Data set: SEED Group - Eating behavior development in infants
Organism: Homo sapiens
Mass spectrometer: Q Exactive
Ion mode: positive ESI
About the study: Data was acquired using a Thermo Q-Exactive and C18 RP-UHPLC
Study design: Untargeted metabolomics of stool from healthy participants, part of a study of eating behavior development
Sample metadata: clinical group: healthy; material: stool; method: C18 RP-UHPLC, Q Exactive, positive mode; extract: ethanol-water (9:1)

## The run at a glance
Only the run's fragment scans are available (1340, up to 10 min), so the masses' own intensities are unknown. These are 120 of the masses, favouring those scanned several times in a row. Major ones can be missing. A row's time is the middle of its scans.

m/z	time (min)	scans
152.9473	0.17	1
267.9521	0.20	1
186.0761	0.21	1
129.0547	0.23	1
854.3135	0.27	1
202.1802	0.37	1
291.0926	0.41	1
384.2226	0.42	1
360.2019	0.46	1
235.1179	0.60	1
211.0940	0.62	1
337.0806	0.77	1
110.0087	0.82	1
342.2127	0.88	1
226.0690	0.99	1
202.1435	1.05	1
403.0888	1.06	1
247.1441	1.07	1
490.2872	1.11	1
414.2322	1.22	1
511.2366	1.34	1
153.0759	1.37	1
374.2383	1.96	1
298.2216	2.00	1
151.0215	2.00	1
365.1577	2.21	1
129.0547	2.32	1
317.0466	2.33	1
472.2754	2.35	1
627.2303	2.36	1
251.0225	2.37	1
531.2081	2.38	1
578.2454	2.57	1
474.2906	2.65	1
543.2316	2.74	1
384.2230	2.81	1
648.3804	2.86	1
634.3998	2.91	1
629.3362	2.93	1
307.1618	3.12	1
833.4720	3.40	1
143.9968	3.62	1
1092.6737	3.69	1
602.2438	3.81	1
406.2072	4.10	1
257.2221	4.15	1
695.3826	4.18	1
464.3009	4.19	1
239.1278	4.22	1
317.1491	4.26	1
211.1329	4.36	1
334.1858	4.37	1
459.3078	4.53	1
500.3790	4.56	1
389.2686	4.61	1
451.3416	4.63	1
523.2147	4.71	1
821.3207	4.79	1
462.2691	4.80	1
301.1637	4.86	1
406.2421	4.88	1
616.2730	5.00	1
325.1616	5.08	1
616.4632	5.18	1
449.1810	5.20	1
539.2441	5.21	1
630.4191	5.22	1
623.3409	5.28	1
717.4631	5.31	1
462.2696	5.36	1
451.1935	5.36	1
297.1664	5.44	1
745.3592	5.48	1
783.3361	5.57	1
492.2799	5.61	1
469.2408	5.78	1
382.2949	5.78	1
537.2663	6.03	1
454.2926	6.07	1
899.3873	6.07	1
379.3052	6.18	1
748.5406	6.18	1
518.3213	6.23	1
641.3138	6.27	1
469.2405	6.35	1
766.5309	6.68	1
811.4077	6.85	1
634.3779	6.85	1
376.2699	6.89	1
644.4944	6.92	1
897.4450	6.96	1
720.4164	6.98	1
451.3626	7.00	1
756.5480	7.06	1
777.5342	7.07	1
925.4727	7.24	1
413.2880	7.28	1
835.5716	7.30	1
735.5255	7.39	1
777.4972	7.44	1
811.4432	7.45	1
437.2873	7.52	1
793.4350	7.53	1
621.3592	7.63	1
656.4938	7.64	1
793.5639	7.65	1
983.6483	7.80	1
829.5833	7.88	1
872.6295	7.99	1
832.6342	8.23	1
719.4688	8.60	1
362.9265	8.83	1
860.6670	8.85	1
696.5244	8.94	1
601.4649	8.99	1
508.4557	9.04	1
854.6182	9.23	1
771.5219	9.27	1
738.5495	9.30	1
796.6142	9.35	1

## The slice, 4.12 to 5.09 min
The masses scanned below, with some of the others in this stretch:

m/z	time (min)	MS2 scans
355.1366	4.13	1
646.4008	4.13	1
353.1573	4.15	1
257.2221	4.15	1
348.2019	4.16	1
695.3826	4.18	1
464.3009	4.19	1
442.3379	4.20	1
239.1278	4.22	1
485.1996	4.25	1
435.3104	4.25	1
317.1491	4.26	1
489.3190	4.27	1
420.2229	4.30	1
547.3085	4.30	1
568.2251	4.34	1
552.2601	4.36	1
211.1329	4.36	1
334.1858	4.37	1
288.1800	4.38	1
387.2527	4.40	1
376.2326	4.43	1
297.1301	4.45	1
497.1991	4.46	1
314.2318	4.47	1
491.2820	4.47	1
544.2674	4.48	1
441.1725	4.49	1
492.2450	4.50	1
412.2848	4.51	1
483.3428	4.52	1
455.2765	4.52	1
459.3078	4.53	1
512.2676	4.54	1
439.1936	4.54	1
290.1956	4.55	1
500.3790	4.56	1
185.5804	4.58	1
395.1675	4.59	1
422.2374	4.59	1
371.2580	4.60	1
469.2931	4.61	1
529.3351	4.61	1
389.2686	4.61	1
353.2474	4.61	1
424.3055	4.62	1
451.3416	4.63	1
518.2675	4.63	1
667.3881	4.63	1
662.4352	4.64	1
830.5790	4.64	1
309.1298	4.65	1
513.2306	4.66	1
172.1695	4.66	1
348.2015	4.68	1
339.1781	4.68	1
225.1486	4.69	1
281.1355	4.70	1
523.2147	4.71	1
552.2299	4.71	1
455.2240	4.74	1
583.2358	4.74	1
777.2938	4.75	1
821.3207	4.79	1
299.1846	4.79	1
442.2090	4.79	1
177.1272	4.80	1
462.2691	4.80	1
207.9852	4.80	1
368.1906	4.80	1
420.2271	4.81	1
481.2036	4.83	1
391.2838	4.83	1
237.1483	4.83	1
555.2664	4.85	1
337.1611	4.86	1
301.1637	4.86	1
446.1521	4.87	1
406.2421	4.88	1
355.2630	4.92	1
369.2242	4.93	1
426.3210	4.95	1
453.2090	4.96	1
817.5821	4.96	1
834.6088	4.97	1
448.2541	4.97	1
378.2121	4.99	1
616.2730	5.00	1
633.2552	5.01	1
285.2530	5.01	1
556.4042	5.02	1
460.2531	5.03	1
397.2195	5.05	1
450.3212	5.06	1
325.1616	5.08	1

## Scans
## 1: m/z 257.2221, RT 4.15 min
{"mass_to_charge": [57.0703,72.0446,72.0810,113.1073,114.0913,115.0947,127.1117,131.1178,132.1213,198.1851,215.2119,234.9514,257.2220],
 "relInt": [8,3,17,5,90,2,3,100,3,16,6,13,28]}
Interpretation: Ion C14H29N2O2+, likely [M+H]+ of C14H28N2O2; structure open. Estimated probability 0.99.
Possible structures for C14H28N2O2 [M+H]+ (probability): CCCCCCCC(=O)NCCCCNC(C)=O (in silico) (0.22) | not listed (0.78)
Assigned peaks: 57.0703 C4H9+ | 72.0810 C4H10N+ | 113.1073 C6H13N2+ | 114.0913 C6H12NO+ | 131.1178 C6H15N2O+ | 198.1851 C12H24NO+ loss of C2H5NO | 215.2119 C12H27N2O+ loss of C2H2O | 257.2220 C14H29N2O2+ precursor

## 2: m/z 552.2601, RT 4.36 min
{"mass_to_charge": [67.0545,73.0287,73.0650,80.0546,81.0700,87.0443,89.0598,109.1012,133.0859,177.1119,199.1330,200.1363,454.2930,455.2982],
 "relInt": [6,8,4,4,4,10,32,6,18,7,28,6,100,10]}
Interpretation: Ion C26H43NNaO8S+, likely [M+Na]+ of C26H43NO8S; structure open. Estimated probability 0.91. Likely class: Steroids and steroid derivatives.
Assigned peaks: 67.0545 C5H7+ | 73.0287 C3H5O2+ | 73.0650 C4H9O+ | 81.0700 C6H9+ | 87.0443 C4H7O2+ | 89.0598 C4H9O2+ | 109.1012 C8H13+ | 177.1119 C8H17O4+ | 199.1330 C11H19O3+ | 454.2930 C26H41NNaO4+ loss of H2O4S

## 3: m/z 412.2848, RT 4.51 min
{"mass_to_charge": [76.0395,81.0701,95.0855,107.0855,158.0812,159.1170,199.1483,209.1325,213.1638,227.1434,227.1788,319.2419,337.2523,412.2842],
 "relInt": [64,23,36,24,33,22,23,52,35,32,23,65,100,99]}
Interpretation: Composition C26H38NO3+; not identified further. Estimated probability 0.99.
Assigned peaks: 76.0395 C2H6NO2+ | 81.0701 C6H9+ | 95.0855 C7H11+ | 107.0855 C8H11+ | 158.0812 C7H12NO3+ | 159.1170 C12H15+ | 199.1483 C15H19+ | 209.1325 C16H17+ | 213.1638 C16H21+ | 227.1434 C16H19O+ | 227.1788 C17H23+ | 319.2419 C24H31+ loss of C2H7NO3 | 337.2523 C24H33O+ loss of C2H5NO2 | 412.2842 C26H38NO3+ precursor

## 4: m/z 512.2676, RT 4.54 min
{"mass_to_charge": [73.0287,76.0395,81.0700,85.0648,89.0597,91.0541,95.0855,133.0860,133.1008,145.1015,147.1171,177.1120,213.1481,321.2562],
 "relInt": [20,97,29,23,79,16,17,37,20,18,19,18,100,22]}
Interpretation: Composition C26H42NO7S+; not identified further. Estimated probability 0.92. Likely class: Steroids and steroid derivatives.
Possible structures (probability): CC(CCC(=O)NCC(=O)O)C1CCC2C3CC=C4CC(OS(=O)(=O)O)CCC4(C)C3CCC12C as [M+H]+ (0.12) | CC(CCC(=O)NCC(=O)O)C1CCC2C3C(O)CC4CC(OS(=O)(=O)O)CCC4(C)C3CCC12C as [M+H-H2O]+ (0.04) | not listed (0.84)
Assigned peaks: 73.0287 C3H5O2+ | 76.0395 C2H6NO2+ | 81.0700 C6H9+ | 85.0648 C5H9O+ | 91.0541 C7H7+ | 95.0855 C7H11+ | 145.1015 C11H13+ | 147.1171 C11H15+ | 213.1481 C12H21O3+

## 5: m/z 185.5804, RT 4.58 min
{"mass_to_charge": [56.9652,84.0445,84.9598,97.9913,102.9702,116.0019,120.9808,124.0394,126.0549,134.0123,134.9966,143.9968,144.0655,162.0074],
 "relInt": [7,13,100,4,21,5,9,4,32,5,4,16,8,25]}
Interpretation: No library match. Formula: undetermined.

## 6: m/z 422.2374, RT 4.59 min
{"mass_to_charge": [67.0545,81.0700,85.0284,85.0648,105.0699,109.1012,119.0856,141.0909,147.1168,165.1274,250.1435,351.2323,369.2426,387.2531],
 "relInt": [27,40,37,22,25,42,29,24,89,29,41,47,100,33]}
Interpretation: Ion C19H36NO9+, likely [M+NH4]+ of C19H32O9; structure open. Estimated probability 0.76.
Assigned peaks: 67.0545 C5H7+ | 81.0700 C6H9+ | 85.0284 C4H5O2+ | 85.0648 C5H9O+ | 105.0699 C8H9+ | 109.1012 C8H13+ | 119.0856 C9H11+ | 141.0909 C8H13O2+ | 147.1168 C11H15+ | 165.1274 C11H17O+

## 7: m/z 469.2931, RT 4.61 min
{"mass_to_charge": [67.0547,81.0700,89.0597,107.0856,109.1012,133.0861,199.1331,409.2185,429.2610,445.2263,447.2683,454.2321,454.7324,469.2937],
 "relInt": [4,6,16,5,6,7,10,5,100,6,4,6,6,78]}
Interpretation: Composition C27H42NaO5+; not identified further. Another ion of the same compound would help confirm this. Estimated probability 0.90.
Assigned peaks: 67.0547 C5H7+ | 81.0700 C6H9+ | 107.0856 C8H11+ | 109.1012 C8H13+ | 199.1331 C11H19O3+ | 429.2610 C24H38NaO5+ loss of C3H4 | 469.2937 C27H42NaO5+ precursor

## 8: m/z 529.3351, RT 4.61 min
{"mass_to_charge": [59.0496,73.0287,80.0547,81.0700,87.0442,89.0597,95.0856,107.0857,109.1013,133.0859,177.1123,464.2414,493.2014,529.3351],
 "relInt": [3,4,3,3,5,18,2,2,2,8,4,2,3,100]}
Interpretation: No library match. Candidate ion formulas, none certain: C28H49O9+ 0.11. Small ions: 109.1013 C8H13+, 107.0857 C8H11+, 95.0856 C7H11+, 89.0597 C4H9O2+, 87.0442 C4H7O2+, 81.0700 C6H9+, 73.0287 C3H5O2+, 59.0496 C3H7O+. Possible markers: 89.0597 (polyethylene glycol unit).

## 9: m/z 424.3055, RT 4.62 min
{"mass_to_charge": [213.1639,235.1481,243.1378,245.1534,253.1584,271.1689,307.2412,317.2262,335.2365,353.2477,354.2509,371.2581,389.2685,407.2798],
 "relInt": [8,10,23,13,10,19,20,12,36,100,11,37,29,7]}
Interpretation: Tentatively 7-Ketodeoxycholic acid, CC(CCC(=O)O)C1CCC2C3C(=O)CC4CC(O)CCC4(C)C3CC(O)C12C (C24H38O5, [M+NH4]+). Estimated probability 0.65. Likely class: Steroids and steroid derivatives.
Possible structures for C24H38O5 [M+NH4]+ (probability): 7-Ketodeoxycholic acid, CC(CCC(=O)O)C1CCC2C3C(=O)CC4CC(O)CCC4(C)C3CC(O)C12C (0.65) | not listed (0.35)
Assigned peaks: 213.1639 C16H21+ | 307.2412 C23H31+ | 335.2365 C24H31O+ | 353.2477 C24H33O2+ | 371.2581 C24H35O3+ loss of 2 H2O + NH3 | 389.2685 C24H37O4+ loss of H2O + NH3 | 407.2798 C24H39O5+ loss of NH3

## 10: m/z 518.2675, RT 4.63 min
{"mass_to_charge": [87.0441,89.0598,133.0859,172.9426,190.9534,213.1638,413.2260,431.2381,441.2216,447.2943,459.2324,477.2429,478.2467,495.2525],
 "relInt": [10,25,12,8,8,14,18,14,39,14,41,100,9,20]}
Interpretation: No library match. Formula: undetermined. Small ions: 89.0598 C4H9O2+, 87.0441 C4H7O2+. Possible markers: 89.0598 (polyethylene glycol unit).

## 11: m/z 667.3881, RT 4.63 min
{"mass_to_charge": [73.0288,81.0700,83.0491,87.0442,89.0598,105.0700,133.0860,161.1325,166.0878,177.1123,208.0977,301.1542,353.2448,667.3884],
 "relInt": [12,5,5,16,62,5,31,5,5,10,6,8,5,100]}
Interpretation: Tentatively CCCCCC(=O)OCCOCCOCCOCCOCCOCCOCCOCCOCCOCCOCCOCCO (C30H60O14, [M+Na]+). Another ion of the same compound would help confirm this. Estimated probability 0.70.
Assigned peaks: 73.0288 C3H5O2+ | 81.0700 C6H9+ | 83.0491 C5H7O+ | 87.0442 C4H7O2+ | 89.0598 C4H9O2+ | 105.0700 C8H9+ | 161.1325 C12H17+ | 177.1123 C8H17O4+ | 667.3884 C30H60NaO14+ precursor

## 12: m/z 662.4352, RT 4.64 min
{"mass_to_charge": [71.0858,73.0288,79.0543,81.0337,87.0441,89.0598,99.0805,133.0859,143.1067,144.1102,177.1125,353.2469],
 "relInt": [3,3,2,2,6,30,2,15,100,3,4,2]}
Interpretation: Appears at about the same time as scan 11, and together they fit one molecule, C30H60O14, as [M+Na]+ there and [M+NH4]+ here. Likely CCCCCC(=O)OCCOCCOCCOCCOCCOCCOCCOCCOCCOCCOCCOCCO (C30H60O14, [M+NH4]+). Estimated probability 0.74. Likely class: Fatty Acyls.
Possible structures for C30H60O14 [M+NH4]+ (probability): CCCCCC(=O)OCCOCCOCCOCCOCCOCCOCCOCCOCCOCCOCCOCCO (0.74) | not listed (0.26)
Assigned peaks: 87.0441 C4H7O2+ | 89.0598 C4H9O2+ (piece *CCOCCO) | 143.1067 C8H15O2+ (piece *CCOC(=O)CCCCC) | 177.1125 C8H17O4+ (piece *CCOCCOCCOCCO)

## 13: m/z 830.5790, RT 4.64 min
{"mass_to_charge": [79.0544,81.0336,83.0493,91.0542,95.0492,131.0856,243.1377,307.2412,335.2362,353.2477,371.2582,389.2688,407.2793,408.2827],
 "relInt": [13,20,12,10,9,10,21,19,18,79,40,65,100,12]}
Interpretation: Comes out with scan 9, and the two masses fit one molecule, C24H38O5, as [M+NH4]+ there and [2M+NH4]+ here. From this scan alone: Tentatively 3-alpha-7-beta-12-keto, CC(CCC(=O)O)C1CCC2C3C(O)CC4CC(O)CCC4(C)C3CC(=O)C12C or a related isomer (C24H38O5, [2M+NH4]+). Another ion of the same compound would help confirm this. Estimated probability 0.60.
Assigned peaks: 79.0544 C6H7+ | 81.0336 C5H5O+ | 83.0493 C5H7O+ | 91.0542 C7H7+ | 95.0492 C6H7O+ | 131.0856 C10H11+ | 243.1377 C16H19O2+ | 307.2412 C23H31+ | 335.2362 C24H31O+ | 353.2477 C24H33O2+ | 371.2582 C24H35O3+ | 389.2688 C24H37O4+ | 407.2793 C24H39O5+

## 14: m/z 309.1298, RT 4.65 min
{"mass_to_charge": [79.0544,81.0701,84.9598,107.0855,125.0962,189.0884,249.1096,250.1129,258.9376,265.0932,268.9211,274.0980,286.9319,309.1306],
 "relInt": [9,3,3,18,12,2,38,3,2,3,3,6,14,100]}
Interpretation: Best ion formula, uncertain: C14H22NaO6+. Estimated probability 0.56.
Assigned peaks: 79.0544 C6H7+ | 81.0701 C6H9+ | 107.0855 C8H11+ | 125.0962 C8H13O+ | 189.0884 C10H14NaO2+ | 249.1096 C12H18NaO4+ loss of C2H4O2 | 309.1306 C14H22NaO6+ precursor

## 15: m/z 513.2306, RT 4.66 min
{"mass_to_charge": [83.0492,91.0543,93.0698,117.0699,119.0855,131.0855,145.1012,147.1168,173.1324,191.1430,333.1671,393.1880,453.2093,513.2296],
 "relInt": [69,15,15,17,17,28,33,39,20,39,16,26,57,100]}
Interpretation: Ion C23H38NaO11+, likely [M+Na]+ of C23H38O11; structure open. Another ion of the same compound would help confirm this. Estimated probability 0.79.
Assigned peaks: 83.0492 C5H7O+ | 91.0543 C7H7+ | 93.0698 C7H9+ | 117.0699 C9H9+ | 119.0855 C9H11+ | 131.0855 C10H11+ | 145.1012 C11H13+ | 147.1168 C11H15+ | 173.1324 C13H17+ | 191.1430 C13H19O+ | 333.1671 C17H26NaO5+ | 393.1880 C19H30NaO7+ | 453.2093 C21H34NaO9+ loss of C2H4O2 | 513.2296 C23H38NaO11+ precursor

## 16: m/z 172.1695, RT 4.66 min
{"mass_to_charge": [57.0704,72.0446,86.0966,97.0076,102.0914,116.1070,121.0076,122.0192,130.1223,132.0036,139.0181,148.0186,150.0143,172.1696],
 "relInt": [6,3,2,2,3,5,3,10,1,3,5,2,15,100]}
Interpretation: Ion C10H22NO+, likely [M+H]+ of C10H21NO; structure open.

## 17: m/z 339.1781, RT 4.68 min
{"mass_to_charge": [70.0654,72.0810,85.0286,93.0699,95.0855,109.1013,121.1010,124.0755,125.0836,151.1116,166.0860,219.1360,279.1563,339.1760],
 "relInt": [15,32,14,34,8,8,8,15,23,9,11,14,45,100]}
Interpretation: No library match. Formula: undetermined. Mass differences fit C2H4O2 to 279.1563. Small ions: 151.1116 C10H15O+, 124.0755 C7H10NO+, 121.1010 C9H13+, 109.1013 C8H13+, 95.0855 C7H11+, 93.0699 C7H9+, 85.0286 C4H5O2+, 72.0810 C4H10N+, 70.0654 C4H8N+. Possible markers: 70.0654 (proline immonium).

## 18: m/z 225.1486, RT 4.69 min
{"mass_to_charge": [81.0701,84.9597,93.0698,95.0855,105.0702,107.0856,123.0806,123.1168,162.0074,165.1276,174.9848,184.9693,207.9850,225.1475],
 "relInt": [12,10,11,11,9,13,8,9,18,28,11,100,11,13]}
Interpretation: Best ion formula, uncertain: C13H21O3+. Some main peaks are unassigned, so the spectrum may be mixed.

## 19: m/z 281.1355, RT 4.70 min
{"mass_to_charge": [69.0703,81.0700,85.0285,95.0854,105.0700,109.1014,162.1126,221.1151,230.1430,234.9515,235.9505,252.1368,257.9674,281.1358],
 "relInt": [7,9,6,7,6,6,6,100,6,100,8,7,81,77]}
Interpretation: Reads as metal adduct ion. Estimated probability 0.56.

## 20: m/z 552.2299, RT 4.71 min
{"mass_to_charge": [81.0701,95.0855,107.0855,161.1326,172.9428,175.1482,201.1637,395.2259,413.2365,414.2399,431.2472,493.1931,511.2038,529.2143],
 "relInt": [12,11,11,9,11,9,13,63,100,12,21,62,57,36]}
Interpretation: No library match. Formula: undetermined. Small ions: 161.1326 C12H17+, 107.0855 C8H11+, 95.0855 C7H11+, 81.0701 C6H9+.

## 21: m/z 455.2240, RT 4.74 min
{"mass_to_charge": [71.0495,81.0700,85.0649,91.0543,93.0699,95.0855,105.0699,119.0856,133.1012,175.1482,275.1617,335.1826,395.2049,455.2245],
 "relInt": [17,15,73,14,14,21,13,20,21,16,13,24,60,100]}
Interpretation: Ion C21H36NaO9+, likely [M+Na]+ of C21H36O9; structure open. Estimated probability 0.78.
Assigned peaks: 71.0495 C4H7O+ | 81.0700 C6H9+ | 85.0649 C5H9O+ | 91.0543 C7H7+ | 93.0699 C7H9+ | 95.0855 C7H11+ | 105.0699 C8H9+ | 119.0856 C9H11+ | 175.1482 C13H19+ | 275.1617 C15H24NaO3+ | 335.1826 C17H28NaO5+ | 395.2049 C19H32NaO7+ loss of C2H4O2 | 455.2245 C21H36NaO9+ precursor

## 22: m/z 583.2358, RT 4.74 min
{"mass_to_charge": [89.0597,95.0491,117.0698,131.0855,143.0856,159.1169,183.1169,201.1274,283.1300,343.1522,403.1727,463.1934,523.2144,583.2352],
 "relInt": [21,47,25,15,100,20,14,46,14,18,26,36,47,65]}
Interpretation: Best ion formula, uncertain: C26H40NaO13+. Estimated probability 0.74.
Assigned peaks: 89.0597 C4H9O2+ | 95.0491 C6H7O+ | 117.0698 C9H9+ | 131.0855 C10H11+ | 143.0856 C11H11+ | 159.1169 C12H15+ | 183.1169 C14H15+ | 201.1274 C14H17O+ | 283.1300 C16H20NaO3+ | 343.1522 C18H24NaO5+ | 403.1727 C20H28NaO7+ | 463.1934 C22H32NaO9+ | 523.2144 C24H36NaO11+ loss of C2H4O2 | 583.2352 C26H40NaO13+ precursor

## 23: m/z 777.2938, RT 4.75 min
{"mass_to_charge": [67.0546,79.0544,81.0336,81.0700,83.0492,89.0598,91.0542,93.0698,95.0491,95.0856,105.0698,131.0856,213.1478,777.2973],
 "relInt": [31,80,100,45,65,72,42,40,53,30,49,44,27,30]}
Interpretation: Best ion formula, uncertain: C36H50NaO17+. Another ion of the same compound would help confirm this. Estimated probability 0.73.
Assigned peaks: 67.0546 C5H7+ | 79.0544 C6H7+ | 81.0336 C5H5O+ | 81.0700 C6H9+ | 83.0492 C5H7O+ | 89.0598 C4H9O2+ | 91.0542 C7H7+ | 93.0698 C7H9+ | 95.0491 C6H7O+ | 95.0856 C7H11+ | 105.0698 C8H9+ | 131.0856 C10H11+ | 213.1478 C12H21O3+ | 777.2973 C36H50NaO17+ precursor

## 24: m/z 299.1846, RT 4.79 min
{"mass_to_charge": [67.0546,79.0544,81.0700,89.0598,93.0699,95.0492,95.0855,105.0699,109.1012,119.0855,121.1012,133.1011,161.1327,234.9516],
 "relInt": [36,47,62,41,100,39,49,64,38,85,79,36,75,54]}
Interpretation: Best ion formula, uncertain: C16H27O5+. Estimated probability 0.75.
Assigned peaks: 67.0546 C5H7+ | 79.0544 C6H7+ | 81.0700 C6H9+ | 89.0598 C4H9O2+ | 93.0699 C7H9+ | 95.0492 C6H7O+ | 95.0855 C7H11+ | 105.0699 C8H9+ | 109.1012 C8H13+ | 119.0855 C9H11+ | 121.1012 C9H13+ | 161.1327 C12H17+

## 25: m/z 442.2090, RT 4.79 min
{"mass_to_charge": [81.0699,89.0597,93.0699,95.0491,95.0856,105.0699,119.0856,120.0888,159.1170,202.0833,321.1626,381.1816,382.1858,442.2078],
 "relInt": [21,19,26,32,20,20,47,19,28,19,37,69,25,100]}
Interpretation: Best ion formula, uncertain: C25H29N3NaO3+. A better scan would help confirm this. Estimated probability 0.82.
Assigned peaks: 81.0699 C6H9+ | 93.0699 C7H9+ | 95.0491 C6H7O+ | 95.0856 C7H11+ | 105.0699 C8H9+ | 119.0856 C9H11+ | 159.1170 C12H15+ | 202.0833 C10H13NNaO2+ | 442.2078 C25H29N3NaO3+ precursor

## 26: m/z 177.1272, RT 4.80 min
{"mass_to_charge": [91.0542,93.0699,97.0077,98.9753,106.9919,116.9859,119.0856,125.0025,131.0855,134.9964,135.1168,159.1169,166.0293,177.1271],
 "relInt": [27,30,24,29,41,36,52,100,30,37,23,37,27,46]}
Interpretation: Composition C12H17O+; not identified further. Estimated probability 1.00.
Assigned peaks: 91.0542 C7H7+ loss of C5H10O | 93.0699 C7H9+ loss of C5H8O | 119.0856 C9H11+ loss of C3H6O | 131.0855 C10H11+ loss of C2H6O | 135.1168 C10H15+ loss of C2H2O | 159.1169 C12H15+ loss of H2O | 177.1271 C12H17O+ precursor

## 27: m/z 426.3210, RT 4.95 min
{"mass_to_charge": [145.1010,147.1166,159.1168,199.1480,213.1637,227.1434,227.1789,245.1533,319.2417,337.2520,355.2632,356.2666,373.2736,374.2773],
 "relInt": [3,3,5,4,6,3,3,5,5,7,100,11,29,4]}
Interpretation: Level 2: cholic acid | C24H40O5 | [M+NH4]+ | CC(CCC(=O)O)C1CCC2C3C(O)CC4CC(O)CCC4(C)C3CC(O)C12C. (Lipids and lipid-like molecules / Steroids and steroid derivatives).
Assigned peaks: 145.1010 C11H13+ | 147.1166 C11H15+ | 159.1168 C12H15+ | 199.1480 C15H19+ | 213.1637 C16H21+ | 227.1434 C16H19O+ | 227.1789 C17H23+ | 337.2520 C24H33O+ | 355.2632 C24H35O2+ | 373.2736 C24H37O3+ loss of 2 H2O + NH3

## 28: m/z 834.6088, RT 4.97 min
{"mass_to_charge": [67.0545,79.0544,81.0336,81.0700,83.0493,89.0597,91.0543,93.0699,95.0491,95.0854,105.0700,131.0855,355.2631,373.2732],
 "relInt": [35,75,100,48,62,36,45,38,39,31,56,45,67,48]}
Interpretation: Comes out with scan 27, and the two masses fit one molecule, C24H40O5, as [M+NH4]+ there and [2M+NH4]+ here. So this ion is probably C48H84NO10+.
Assigned peaks: 67.0545 C5H7+ | 79.0544 C6H7+ | 81.0336 C5H5O+ | 81.0700 C6H9+ | 83.0493 C5H7O+ | 91.0543 C7H7+ | 93.0699 C7H9+ | 95.0491 C6H7O+ | 95.0854 C7H11+ | 105.0700 C8H9+ | 131.0855 C10H11+ | 355.2631 C24H35O2+ | 373.2732 C24H37O3+

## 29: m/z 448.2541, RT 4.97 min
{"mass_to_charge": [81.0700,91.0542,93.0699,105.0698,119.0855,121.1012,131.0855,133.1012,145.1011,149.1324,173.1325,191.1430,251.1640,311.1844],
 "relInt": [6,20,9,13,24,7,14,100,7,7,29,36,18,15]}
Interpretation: Ion C21H38NO9+, likely [M+NH4]+ of C21H34O9; structure open. Estimated probability 0.97.
Assigned peaks: 81.0700 C6H9+ | 91.0542 C7H7+ | 93.0699 C7H9+ | 105.0698 C8H9+ | 119.0855 C9H11+ | 121.1012 C9H13+ | 131.0855 C10H11+ | 145.1011 C11H13+ | 149.1324 C11H17+ | 173.1325 C13H17+ | 191.1430 C13H19O+ | 251.1640 C15H23O3+ | 311.1844 C17H27O5+

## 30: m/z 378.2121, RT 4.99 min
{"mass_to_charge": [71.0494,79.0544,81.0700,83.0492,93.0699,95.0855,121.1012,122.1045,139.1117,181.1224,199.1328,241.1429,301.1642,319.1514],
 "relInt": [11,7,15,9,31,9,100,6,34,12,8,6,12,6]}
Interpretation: Ion C17H32NO8+, likely [M+NH4]+ of C17H28O8; structure open. Estimated probability 0.95. Likely class: Carboxylic acids and derivatives.
Possible structures for C17H28O8 [M+NH4]+ (probability): 4,6,8-triacetyloxynonan-2-yl acetate, CC(=O)OC(C)CC(CC(CC(C)OC(C)=O)OC(C)=O)OC(C)=O (0.21) | [5-acetyloxy-3,3-bis(2-acetyloxyethyl)pentyl] acetate, CC(=O)OCCC(CCOC(C)=O)(CCOC(C)=O)CCOC(C)=O (0.14) | [(2R,3R,4R,5S)-3,4,5-triacetyloxynonan-2-yl] acetate, CCCCC(OC(C)=O)C(OC(C)=O)C(OC(C)=O)C(C)OC(C)=O (0.06) | not listed (0.59)
Assigned peaks: 71.0494 C4H7O+ | 79.0544 C6H7+ | 81.0700 C6H9+ | 83.0492 C5H7O+ | 93.0699 C7H9+ | 95.0855 C7H11+ | 121.1012 C9H13+ | 139.1117 C9H15O+ | 181.1224 C11H17O2+ | 199.1328 C11H19O3+ | 241.1429 C13H21O4+ | 301.1642 C15H25O6+ loss of C2H7NO2

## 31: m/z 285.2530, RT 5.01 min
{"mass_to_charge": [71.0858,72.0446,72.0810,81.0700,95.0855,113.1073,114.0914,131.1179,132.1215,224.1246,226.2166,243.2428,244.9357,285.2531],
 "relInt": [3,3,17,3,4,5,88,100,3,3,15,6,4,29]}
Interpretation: Ion C16H33N2O2+, likely [M+H]+ of C16H32N2O2; structure open. Estimated probability 0.99.
Possible structures for C16H32N2O2 [M+H]+ (probability): CCCCCCCCCC(=O)NCCCCNC(C)=O (in silico) (0.21) | not listed (0.79)
Assigned peaks: 72.0810 C4H10N+ | 113.1073 C6H13N2+ | 114.0914 C6H12NO+ | 131.1179 C6H15N2O+ | 226.2166 C14H28NO+ loss of C2H5NO | 243.2428 C14H31N2O+ loss of C2H2O | 285.2531 C16H33N2O2+ precursor

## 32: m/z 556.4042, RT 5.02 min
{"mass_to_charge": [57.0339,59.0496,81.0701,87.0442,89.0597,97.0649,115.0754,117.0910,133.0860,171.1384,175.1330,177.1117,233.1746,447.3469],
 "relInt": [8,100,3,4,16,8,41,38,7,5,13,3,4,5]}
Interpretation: Ion C27H58NO10+, likely [M+NH4]+ of C27H54O10; structure open. Estimated probability 0.93. Likely class: Organooxygen compounds.
Possible structures for C27H54O10 [M+NH4]+ (probability): CC(O)COC(C)COC(C)COC(C)COC(C)COC(C)COC(C)COC(C)COCC1CO1 (in silico) (0.11) | CC(CO)OCC(C)OCC(C)OCC(C)OCC(C)OCC(C)OCC(C)OCC(C)OCC1CO1 (in silico) (0.03) | not listed (0.86)
Assigned peaks: 57.0339 C3H5O+ | 59.0496 C3H7O+ | 87.0442 C4H7O2+ | 89.0597 C4H9O2+ | 97.0649 C6H9O+ | 115.0754 C6H11O2+ | 117.0910 C6H13O2+ | 171.1384 C10H19O2+ | 175.1330 C9H19O3+

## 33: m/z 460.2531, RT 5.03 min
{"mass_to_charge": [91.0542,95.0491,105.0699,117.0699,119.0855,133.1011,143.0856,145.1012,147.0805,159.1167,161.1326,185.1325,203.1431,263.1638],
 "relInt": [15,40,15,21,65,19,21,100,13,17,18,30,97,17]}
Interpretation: Ion C22H38NO9+, likely [M+NH4]+ of C22H34O9; structure open. Estimated probability 0.96.
Assigned peaks: 91.0542 C7H7+ | 95.0491 C6H7O+ | 105.0699 C8H9+ | 117.0699 C9H9+ | 119.0855 C9H11+ | 143.0856 C11H11+ | 145.1012 C11H13+ | 147.0805 C10H11O+ | 159.1167 C12H15+ | 161.1326 C12H17+ | 185.1325 C14H17+ | 203.1431 C14H19O+ | 263.1638 C16H23O3+

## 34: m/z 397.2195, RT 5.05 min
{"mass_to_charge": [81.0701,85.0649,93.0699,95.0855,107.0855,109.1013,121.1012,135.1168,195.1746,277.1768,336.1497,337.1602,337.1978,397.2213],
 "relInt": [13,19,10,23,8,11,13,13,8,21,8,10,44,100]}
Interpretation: Ion C19H34NaO7+, likely [M+Na]+ of C19H34O7; structure open. Estimated probability 0.94.
Assigned peaks: 81.0701 C6H9+ | 85.0649 C5H9O+ | 93.0699 C7H9+ | 95.0855 C7H11+ | 107.0855 C8H11+ | 109.1013 C8H13+ | 121.1012 C9H13+ | 135.1168 C10H15+ | 195.1746 C13H23O+ | 277.1768 C15H26NaO3+ | 337.1978 C17H30NaO5+ loss of C2H4O2 | 397.2213 C19H34NaO7+ precursor

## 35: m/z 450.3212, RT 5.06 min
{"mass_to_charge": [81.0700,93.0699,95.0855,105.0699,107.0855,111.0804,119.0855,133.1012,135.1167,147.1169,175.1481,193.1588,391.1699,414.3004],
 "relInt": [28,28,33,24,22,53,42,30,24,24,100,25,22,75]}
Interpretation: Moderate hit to Glycoursodeoxycholic acid, CC(CCC(=O)NCC(=O)O)C1CCC2C3C(O)CC4CC(O)CCC4(C)C3CCC12C; C26H43NO5 as [M+H]+. The formula is firmer than the structure. Ambiguous: glycodeoxycholic acid (CC(CCC(=O)NCC(=O)O)C1CCC2C3CCC4CC(O)CCC4(C)C3CC(O)C12C) fits too. Compound class: Lipids and lipid-like molecules / Steroids and steroid derivatives.
Assigned peaks: 81.0700 C6H9+ | 93.0699 C7H9+ | 95.0855 C7H11+ | 105.0699 C8H9+ | 107.0855 C8H11+ | 119.0855 C9H11+ | 135.1167 C10H15+ | 147.1169 C11H15+ | 175.1481 C13H19+ | 414.3004 C26H40NO3+ loss of 2 H2O

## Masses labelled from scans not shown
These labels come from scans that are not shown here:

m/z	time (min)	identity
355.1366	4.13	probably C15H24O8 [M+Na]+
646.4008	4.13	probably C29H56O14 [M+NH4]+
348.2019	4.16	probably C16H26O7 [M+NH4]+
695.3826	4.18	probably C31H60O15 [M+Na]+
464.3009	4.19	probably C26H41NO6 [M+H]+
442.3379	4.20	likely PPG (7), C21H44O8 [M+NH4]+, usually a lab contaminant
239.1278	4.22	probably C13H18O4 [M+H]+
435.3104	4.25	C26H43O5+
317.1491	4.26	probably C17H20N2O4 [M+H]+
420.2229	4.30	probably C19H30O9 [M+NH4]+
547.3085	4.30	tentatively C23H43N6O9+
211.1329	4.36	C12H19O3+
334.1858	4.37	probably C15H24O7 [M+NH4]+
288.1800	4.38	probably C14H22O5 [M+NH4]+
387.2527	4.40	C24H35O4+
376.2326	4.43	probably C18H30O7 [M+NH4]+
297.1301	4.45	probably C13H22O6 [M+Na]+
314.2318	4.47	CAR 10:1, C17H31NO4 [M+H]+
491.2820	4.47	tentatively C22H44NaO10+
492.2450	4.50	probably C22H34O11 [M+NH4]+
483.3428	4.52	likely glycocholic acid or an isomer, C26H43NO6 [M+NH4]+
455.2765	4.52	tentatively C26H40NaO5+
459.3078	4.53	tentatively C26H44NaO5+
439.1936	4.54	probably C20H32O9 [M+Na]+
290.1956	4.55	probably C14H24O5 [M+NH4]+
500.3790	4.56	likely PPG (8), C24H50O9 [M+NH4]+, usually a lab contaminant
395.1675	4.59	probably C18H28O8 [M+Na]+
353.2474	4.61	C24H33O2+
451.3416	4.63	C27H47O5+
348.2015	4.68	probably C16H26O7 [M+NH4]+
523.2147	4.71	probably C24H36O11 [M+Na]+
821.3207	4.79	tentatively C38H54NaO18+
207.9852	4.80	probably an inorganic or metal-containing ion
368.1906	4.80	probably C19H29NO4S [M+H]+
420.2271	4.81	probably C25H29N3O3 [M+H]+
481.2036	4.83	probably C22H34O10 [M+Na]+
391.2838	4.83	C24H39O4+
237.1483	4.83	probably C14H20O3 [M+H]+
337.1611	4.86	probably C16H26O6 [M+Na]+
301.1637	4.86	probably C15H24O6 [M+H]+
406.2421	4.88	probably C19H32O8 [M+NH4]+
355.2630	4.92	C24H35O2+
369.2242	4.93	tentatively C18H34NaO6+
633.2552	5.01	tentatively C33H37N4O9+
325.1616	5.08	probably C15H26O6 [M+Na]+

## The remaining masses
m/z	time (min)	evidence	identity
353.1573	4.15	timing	probably [M+Na]+ of the molecule that gives 348.2019 (C16H26O7)
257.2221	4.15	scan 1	probably C14H28N2O2 [M+H]+
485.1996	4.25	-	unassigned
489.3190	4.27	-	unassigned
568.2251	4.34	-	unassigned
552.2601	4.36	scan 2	probably C26H43NO8S [M+Na]+
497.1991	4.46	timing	probably [M+Na]+ of the molecule that gives 492.2450 (C22H34O11)
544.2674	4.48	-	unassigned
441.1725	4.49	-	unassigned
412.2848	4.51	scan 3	C26H38NO3+
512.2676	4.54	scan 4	C26H42NO7S+
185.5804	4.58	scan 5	unassigned
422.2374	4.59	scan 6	probably C19H32O9 [M+NH4]+
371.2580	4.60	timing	probably [M+H-2H2O]+ of the molecule that gives 424.3055 (tentatively 7-Ketodeoxycholic acid)
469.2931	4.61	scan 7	probably C27H42NaO5+
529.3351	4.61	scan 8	unassigned
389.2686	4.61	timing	probably [M+H-H2O]+ of the molecule that gives 424.3055 (tentatively 7-Ketodeoxycholic acid)
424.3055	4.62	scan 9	tentatively 7-Ketodeoxycholic acid, C24H38O5 [M+NH4]+
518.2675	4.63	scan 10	unassigned
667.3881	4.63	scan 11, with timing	probably [M+Na]+ of the molecule that gives 662.4352 (C30H60O14), usually a lab contaminant
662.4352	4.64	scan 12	likely CCCCCC(=O)OCCOCCOCCOCCOCCOCCOCCOCCOCCOCCOCCOCCO, C30H60O14 [M+NH4]+, usually a lab contaminant
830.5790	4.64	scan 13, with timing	tentatively 3-alpha-7-beta-12-keto or an isomer, C24H38O5 [2M+NH4]+, though it may just be [2M+NH4]+ of the molecule that gives 424.3055 (tentatively 7-Ketodeoxycholic acid)
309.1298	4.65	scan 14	tentatively C14H22NaO6+
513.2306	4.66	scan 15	probably C23H38O11 [M+Na]+
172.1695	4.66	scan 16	probably C10H21NO [M+H]+
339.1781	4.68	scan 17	unassigned
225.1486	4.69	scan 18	tentatively C13H21O3+ (the spectrum may be mixed)
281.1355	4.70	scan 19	probably a metal adduct ion
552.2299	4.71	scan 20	unassigned
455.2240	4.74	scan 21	probably C21H36O9 [M+Na]+
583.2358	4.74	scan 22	tentatively C26H40NaO13+
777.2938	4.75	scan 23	tentatively C36H50NaO17+
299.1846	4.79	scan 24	tentatively C16H27O5+
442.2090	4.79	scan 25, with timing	probably [M+Na]+ of the molecule that gives 420.2271 (C25H29N3O3)
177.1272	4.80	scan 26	C12H17O+
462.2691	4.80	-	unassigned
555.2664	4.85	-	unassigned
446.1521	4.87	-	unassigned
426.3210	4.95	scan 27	putatively cholic acid, C24H40O5 [M+NH4]+
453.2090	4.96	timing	probably [M+Na]+ of the molecule that gives 448.2541 (C21H34O9)
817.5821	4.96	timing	probably [2M+H]+ of the molecule that gives 426.3210 (putatively cholic acid)
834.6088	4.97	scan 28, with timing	probably [2M+NH4]+ of the molecule that gives 426.3210 (putatively cholic acid)
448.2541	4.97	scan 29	probably C21H34O9 [M+NH4]+
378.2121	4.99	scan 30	probably C17H28O8 [M+NH4]+
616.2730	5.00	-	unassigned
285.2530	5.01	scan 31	probably C16H32N2O2 [M+H]+
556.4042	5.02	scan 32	probably C27H54O10 [M+NH4]+
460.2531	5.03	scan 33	probably C22H34O9 [M+NH4]+
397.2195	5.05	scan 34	probably C19H34O7 [M+Na]+
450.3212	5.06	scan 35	tentatively Glycoursodeoxycholic acid or an isomer, C26H43NO5 [M+H]+

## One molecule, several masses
- At 4.16 min, 2 masses probably come from one molecule, C16H26O7: 348.2019 [M+NH4]+ and 353.1573 [M+Na]+.
- At 4.50 min, 2 masses probably come from one molecule, C22H34O11: 492.2450 [M+NH4]+ and 497.1991 [M+Na]+.
- At 4.62 min, 3 masses probably come from one molecule, tentatively 7-Ketodeoxycholic acid (C24H38O5): 424.3055 [M+NH4]+, 389.2686 [M+H-H2O]+ and 371.2580 [M+H-2H2O]+.
- At 4.64 min, 2 masses probably come from one molecule, likely CCCCCC(=O)OCCOCCOCCOCCOCCOCCOCCOCCOCCOCCOCCOCCO (C30H60O14), usually a lab contaminant: 662.4352 [M+NH4]+ and 667.3881 [M+Na]+.
- At 4.81 min, 2 masses probably come from one molecule, C25H29N3O3: 420.2271 [M+H]+ and 442.2090 [M+Na]+.
- At 4.95 min, 3 masses probably come from one molecule, putatively cholic acid (C24H40O5): 426.3210 [M+NH4]+, 817.5821 [2M+H]+ and 834.6088 [2M+NH4]+.
- At 4.97 min, 2 masses probably come from one molecule, C21H34O9: 448.2541 [M+NH4]+ and 453.2090 [M+Na]+.